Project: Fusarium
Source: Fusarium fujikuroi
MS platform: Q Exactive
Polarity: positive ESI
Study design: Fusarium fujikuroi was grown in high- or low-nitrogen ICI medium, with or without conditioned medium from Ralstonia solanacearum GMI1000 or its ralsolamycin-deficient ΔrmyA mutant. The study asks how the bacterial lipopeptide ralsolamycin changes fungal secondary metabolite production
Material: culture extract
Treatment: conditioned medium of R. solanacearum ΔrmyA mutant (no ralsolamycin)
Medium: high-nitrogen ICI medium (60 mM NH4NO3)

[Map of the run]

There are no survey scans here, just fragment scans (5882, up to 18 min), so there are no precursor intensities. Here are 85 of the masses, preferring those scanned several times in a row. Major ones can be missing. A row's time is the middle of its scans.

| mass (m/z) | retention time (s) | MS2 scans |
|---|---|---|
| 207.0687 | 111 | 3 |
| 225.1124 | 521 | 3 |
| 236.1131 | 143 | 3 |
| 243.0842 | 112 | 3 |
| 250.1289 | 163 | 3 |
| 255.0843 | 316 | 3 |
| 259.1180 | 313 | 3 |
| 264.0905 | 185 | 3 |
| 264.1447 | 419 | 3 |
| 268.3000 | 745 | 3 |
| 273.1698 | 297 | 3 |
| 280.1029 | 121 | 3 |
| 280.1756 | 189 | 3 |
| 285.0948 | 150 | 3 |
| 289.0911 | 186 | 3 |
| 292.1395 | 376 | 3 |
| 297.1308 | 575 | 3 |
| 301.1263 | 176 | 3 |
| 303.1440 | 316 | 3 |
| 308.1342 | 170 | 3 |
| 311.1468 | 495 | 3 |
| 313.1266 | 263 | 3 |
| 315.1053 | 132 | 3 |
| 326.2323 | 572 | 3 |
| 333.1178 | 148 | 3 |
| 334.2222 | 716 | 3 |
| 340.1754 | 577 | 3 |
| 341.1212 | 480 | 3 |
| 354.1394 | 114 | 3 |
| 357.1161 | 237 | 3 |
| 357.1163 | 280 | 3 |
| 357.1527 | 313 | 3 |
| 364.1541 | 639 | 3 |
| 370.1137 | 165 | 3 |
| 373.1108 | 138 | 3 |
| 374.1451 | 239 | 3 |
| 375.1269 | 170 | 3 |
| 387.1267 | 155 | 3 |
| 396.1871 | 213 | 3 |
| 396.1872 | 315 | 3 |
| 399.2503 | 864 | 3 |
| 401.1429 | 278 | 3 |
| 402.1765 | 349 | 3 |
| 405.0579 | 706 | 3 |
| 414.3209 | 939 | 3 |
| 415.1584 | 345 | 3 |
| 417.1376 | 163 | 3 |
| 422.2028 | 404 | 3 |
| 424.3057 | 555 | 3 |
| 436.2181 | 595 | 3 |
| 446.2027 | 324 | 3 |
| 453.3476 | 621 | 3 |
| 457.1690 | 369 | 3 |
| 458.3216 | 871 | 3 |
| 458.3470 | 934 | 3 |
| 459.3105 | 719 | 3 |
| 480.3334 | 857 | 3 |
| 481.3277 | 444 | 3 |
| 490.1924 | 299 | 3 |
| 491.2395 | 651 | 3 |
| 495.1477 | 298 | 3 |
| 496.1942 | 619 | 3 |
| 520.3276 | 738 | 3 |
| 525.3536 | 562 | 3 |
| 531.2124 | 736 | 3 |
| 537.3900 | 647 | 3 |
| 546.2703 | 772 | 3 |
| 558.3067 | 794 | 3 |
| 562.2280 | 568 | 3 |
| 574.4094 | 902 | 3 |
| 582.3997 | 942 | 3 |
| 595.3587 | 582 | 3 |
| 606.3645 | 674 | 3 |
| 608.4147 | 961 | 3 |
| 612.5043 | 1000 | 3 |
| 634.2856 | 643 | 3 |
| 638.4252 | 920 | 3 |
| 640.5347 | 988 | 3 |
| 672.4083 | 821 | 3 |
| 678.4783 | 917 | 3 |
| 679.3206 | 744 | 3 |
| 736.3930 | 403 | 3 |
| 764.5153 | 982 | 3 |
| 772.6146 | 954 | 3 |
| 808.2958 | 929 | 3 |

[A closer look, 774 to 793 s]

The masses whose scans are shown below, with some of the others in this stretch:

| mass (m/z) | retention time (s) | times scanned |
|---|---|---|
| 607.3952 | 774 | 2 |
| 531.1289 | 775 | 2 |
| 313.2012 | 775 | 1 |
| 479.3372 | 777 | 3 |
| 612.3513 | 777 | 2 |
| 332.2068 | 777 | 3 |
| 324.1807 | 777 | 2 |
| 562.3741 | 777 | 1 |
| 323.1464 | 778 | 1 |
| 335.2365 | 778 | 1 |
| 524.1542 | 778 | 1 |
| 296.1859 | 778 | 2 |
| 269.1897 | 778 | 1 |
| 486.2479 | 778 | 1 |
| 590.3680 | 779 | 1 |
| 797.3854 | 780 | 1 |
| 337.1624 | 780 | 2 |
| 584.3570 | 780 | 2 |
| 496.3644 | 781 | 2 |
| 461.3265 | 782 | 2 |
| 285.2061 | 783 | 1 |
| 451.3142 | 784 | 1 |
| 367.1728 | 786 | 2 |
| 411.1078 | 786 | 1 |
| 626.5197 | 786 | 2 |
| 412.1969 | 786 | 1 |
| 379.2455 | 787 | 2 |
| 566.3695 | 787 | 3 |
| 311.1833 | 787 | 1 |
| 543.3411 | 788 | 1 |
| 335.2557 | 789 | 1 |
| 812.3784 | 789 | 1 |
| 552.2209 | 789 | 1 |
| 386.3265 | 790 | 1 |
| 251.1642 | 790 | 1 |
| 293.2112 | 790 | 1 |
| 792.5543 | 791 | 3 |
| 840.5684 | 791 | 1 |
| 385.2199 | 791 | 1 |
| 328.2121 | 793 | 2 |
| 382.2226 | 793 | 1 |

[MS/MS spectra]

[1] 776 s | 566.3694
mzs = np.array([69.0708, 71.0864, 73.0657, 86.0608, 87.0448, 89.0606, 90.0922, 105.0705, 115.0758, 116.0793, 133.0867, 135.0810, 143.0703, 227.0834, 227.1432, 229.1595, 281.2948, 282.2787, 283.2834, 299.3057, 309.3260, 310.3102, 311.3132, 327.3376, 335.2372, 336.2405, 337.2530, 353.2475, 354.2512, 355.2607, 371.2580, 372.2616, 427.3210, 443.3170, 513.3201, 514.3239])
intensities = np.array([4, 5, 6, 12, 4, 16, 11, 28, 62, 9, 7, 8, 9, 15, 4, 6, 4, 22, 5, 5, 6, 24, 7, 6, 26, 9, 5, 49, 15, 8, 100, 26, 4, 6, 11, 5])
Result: Best ion formula, uncertain: C31H52NO8+. Confidence 0.79.

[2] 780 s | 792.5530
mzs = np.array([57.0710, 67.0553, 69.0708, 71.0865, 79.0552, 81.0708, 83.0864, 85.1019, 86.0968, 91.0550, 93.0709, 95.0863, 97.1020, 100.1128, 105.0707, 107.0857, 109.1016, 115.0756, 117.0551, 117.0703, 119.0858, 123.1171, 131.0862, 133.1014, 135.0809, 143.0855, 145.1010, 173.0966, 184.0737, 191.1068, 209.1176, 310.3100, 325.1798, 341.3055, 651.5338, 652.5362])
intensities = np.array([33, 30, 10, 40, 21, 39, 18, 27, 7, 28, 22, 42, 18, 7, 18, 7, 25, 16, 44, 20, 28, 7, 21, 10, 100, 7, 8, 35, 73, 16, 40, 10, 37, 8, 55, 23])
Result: The ion is C45H79NO8P+. Confidence 0.99.

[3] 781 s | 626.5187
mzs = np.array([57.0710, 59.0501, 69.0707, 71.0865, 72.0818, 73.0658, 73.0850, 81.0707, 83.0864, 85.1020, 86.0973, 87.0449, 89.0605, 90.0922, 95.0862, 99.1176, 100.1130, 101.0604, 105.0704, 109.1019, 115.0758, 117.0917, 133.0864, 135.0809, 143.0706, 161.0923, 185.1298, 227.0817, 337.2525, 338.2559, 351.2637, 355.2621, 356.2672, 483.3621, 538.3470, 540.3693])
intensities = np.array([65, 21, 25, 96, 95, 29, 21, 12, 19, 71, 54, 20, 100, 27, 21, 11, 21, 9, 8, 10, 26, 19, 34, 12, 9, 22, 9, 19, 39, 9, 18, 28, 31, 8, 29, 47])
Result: The ion is C33H72NO9+. Confidence 0.94. Likely class: Organooxygen compounds. This scan alone may not settle the call.

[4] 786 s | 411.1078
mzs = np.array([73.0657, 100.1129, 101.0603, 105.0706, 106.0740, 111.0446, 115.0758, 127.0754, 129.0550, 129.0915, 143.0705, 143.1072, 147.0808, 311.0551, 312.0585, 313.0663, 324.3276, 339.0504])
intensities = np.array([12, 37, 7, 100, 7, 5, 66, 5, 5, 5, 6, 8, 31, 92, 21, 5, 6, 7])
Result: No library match. Formula candidates: C19H19F3N2O3P+, score 0.24. By mass alone: 105.0706 C8H9+, 100.1129 C6H14N+, 73.0657 C4H9O+.

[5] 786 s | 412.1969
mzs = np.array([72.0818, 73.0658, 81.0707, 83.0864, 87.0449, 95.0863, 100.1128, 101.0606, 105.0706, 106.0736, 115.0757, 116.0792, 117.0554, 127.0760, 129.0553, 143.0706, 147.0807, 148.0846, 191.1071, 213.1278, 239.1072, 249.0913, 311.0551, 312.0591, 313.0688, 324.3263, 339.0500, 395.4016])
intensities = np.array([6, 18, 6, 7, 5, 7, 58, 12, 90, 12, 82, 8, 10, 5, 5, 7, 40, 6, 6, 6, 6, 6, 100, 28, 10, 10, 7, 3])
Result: Best ion formula, uncertain: C20H30NO8+. This spectrum alone may not be enough to confirm it. Confidence 0.60.

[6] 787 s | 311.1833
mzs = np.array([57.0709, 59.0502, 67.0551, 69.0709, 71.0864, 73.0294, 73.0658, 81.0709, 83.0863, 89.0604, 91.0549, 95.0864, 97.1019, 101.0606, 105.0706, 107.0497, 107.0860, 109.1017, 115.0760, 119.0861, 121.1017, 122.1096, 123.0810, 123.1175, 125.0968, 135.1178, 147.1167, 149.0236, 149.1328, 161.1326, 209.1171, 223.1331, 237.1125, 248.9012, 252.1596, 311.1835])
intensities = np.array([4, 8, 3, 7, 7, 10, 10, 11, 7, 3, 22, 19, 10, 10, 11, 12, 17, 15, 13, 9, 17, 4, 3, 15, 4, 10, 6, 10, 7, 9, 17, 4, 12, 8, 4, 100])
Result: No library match. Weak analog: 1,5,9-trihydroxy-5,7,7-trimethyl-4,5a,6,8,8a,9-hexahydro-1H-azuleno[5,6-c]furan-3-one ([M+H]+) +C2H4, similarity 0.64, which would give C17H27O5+. Formula candidates: C17H27O5+, score 0.43. By mass alone: 123.1175 C9H15+, 121.1017 C9H13+, 107.0860 C8H11+, 95.0864 C7H11+, 91.0549 C7H7+.

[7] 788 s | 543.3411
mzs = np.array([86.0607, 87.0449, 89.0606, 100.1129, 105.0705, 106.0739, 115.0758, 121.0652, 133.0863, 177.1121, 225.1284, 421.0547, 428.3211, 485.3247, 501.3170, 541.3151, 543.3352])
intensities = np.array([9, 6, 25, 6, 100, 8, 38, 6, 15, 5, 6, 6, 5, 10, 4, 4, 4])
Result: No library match. No confident formula. By mass alone: 105.0705 C8H9+, 100.1129 C6H14N+, 89.0606 C4H9O2+, 87.0449 C4H7O2+, 86.0607 C4H8NO+.

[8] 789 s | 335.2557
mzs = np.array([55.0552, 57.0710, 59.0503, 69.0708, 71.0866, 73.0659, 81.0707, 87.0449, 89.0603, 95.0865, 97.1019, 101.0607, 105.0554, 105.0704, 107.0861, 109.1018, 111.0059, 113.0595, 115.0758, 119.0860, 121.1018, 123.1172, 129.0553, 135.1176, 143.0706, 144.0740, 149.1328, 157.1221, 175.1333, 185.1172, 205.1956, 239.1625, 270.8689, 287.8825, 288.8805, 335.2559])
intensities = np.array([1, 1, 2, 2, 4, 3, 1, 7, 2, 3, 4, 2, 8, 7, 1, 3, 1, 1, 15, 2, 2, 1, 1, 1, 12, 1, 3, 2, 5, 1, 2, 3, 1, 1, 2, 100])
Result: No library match. Formula candidates: C21H35O3+, score 0.32. By mass alone: 105.0704 C8H9+, 105.0554 C4H9O3+, 97.1019 C7H13+, 87.0449 C4H7O2+, 71.0866 C5H11+.

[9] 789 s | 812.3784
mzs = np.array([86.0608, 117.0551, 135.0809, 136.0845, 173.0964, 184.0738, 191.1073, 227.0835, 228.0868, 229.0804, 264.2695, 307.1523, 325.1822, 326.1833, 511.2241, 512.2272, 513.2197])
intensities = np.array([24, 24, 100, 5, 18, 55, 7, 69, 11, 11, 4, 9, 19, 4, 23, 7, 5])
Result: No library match. No confident formula. By mass alone: 117.0551 C5H9O3+, 86.0608 C4H8NO+.

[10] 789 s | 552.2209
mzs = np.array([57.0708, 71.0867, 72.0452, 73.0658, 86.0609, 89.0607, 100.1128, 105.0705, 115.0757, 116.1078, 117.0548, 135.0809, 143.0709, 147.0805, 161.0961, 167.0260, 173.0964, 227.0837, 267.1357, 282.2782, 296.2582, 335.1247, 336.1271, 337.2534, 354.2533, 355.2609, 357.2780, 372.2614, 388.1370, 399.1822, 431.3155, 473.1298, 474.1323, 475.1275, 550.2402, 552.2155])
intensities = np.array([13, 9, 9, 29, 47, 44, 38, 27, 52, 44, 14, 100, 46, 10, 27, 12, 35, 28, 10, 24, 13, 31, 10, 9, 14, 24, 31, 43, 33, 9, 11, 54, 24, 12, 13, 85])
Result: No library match. No confident formula. By mass alone: 116.1078 C6H14NO+, 100.1128 C6H14N+, 89.0607 C4H9O2+, 86.0609 C4H8NO+, 73.0658 C4H9O+.

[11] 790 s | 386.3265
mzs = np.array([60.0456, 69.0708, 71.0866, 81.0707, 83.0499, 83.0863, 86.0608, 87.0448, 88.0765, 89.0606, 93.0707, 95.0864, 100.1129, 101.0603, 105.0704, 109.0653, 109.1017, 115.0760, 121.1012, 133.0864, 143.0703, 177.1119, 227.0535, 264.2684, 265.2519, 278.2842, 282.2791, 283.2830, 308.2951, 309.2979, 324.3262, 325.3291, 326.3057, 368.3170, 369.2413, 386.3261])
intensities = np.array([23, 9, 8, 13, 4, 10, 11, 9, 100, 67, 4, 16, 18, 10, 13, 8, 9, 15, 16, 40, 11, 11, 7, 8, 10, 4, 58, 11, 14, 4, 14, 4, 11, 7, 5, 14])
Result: The ion is C22H44NO4+. Confidence 0.94.

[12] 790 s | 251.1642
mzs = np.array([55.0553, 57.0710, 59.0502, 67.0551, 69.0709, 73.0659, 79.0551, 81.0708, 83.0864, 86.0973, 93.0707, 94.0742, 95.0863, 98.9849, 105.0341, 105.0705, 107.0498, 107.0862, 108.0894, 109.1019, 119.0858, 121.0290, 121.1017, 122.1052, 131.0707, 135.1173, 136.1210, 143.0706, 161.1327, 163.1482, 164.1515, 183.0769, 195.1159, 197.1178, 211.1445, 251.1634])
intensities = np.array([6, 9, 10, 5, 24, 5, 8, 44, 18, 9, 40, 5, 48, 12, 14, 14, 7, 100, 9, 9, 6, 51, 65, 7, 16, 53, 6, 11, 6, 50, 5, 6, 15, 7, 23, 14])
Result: C15H23O3+; most likely C15H22O3 as [M+H]+. No structure assigned. Confidence 0.96.

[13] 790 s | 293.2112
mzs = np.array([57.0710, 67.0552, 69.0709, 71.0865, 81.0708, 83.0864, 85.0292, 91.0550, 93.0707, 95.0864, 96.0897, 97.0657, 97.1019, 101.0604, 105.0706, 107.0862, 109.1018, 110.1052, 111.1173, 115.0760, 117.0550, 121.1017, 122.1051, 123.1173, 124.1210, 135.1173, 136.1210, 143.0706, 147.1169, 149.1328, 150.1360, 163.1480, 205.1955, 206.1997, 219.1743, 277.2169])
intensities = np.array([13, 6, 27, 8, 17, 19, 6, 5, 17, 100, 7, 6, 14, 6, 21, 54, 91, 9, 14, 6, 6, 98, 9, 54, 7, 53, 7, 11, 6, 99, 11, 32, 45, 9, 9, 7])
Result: The ion is C18H29O3+. Confidence 1.00.

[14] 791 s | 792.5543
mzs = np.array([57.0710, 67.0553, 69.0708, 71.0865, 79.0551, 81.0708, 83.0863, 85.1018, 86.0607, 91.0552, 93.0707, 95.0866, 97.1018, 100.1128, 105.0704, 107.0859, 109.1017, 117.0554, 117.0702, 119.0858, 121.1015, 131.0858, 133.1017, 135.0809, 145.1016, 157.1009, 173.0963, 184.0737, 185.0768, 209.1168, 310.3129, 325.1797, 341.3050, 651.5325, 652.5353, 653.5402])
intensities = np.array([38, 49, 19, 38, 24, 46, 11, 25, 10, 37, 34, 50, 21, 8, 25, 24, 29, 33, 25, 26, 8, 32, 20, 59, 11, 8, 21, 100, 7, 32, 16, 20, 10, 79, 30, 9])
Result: The ion is C45H79NO8P+. Confidence 0.99. Likely class: Glycerophospholipids.

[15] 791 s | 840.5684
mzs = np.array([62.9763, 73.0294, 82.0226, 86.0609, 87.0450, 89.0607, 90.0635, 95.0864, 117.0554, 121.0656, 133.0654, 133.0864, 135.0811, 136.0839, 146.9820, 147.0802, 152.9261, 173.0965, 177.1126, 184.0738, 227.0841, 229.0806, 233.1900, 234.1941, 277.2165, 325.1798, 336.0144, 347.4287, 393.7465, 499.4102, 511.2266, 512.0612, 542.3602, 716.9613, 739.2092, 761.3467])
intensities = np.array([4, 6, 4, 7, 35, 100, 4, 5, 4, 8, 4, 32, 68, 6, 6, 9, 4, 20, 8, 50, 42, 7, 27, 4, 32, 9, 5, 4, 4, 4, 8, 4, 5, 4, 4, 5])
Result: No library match. No confident formula. By mass alone: 121.0656 C8H9O+, 89.0607 C4H9O2+, 87.0450 C4H7O2+, 86.0609 C4H8NO+, 73.0294 C3H5O2+.

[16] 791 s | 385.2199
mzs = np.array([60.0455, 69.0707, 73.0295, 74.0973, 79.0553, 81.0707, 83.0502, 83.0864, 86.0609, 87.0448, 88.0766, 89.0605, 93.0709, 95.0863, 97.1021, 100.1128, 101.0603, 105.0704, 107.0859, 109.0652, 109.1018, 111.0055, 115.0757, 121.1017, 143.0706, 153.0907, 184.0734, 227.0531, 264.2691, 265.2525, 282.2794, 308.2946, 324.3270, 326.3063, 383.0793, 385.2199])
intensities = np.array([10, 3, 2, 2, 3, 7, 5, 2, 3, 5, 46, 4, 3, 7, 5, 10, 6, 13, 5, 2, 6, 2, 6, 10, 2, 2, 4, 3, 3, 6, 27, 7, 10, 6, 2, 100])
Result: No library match. No confident formula. By mass alone: 121.1017 C9H13+, 105.0704 C8H9+, 100.1128 C6H14N+, 88.0766 C4H10NO+, 60.0455 C2H6NO+.

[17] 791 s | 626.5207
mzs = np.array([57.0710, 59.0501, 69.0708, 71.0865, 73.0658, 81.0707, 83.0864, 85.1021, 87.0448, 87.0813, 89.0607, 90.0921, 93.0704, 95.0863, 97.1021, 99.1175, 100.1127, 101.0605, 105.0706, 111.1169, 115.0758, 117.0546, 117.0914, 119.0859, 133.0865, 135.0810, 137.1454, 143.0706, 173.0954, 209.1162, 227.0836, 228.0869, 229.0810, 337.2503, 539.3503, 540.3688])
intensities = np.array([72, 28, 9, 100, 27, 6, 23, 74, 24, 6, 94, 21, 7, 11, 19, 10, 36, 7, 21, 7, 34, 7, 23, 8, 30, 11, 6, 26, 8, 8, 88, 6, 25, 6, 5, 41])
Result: The ion is C33H72NO9+. Confidence 0.96.

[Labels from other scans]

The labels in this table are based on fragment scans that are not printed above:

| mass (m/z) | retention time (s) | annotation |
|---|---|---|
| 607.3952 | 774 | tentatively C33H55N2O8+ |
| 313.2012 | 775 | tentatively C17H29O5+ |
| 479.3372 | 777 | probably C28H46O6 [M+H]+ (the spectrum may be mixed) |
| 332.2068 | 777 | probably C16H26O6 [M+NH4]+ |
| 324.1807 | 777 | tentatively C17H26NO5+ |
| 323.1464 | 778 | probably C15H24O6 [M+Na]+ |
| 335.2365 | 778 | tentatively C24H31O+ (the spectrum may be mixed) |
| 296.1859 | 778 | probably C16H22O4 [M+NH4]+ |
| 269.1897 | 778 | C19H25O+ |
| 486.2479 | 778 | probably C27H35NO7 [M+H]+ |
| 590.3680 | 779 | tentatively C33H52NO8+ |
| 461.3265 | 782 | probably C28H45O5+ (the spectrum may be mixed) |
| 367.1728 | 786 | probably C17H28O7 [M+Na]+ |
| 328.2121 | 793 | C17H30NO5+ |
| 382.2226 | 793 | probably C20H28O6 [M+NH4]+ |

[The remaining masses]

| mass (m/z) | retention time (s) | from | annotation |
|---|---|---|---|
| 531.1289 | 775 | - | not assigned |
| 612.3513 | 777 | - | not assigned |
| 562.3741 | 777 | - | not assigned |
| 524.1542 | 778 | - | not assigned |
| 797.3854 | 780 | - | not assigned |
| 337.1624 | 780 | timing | probably [M+Na]+ of the molecule that gives 332.2068 (C16H26O6) |
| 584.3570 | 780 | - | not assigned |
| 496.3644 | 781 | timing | probably [M+NH4]+ of the molecule that gives 479.3372 (C28H46O6) |
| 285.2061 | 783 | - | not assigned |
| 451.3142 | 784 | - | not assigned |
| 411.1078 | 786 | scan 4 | not assigned |
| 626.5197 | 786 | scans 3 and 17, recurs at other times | probably C33H72NO9+ (perhaps background, or a peak's tail) |
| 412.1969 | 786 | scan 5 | tentatively C20H30NO8+ |
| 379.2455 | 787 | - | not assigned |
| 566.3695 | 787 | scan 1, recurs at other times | tentatively C31H52NO8+ (perhaps background, or a peak's tail) |
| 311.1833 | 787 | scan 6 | not assigned |
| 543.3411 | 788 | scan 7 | not assigned |
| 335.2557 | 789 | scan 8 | not assigned |
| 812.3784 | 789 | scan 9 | not assigned |
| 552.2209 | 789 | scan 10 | not assigned |
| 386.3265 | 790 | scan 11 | C22H44NO4+ |
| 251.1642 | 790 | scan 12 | probably C15H22O3 [M+H]+ |
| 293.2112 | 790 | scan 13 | C18H29O3+ |
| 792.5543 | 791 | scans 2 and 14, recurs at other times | C45H79NO8P+ (perhaps background, or a peak's tail) |
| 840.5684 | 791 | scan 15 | not assigned |
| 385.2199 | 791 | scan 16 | not assigned |

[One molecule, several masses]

- At 777 s, 2 masses probably come from one molecule, C28H46O6: 479.3372 [M+H]+ and 496.3644 [M+NH4]+.
- At 777 s, 2 masses probably come from one molecule, C16H26O6: 332.2068 [M+NH4]+ and 337.1624 [M+Na]+.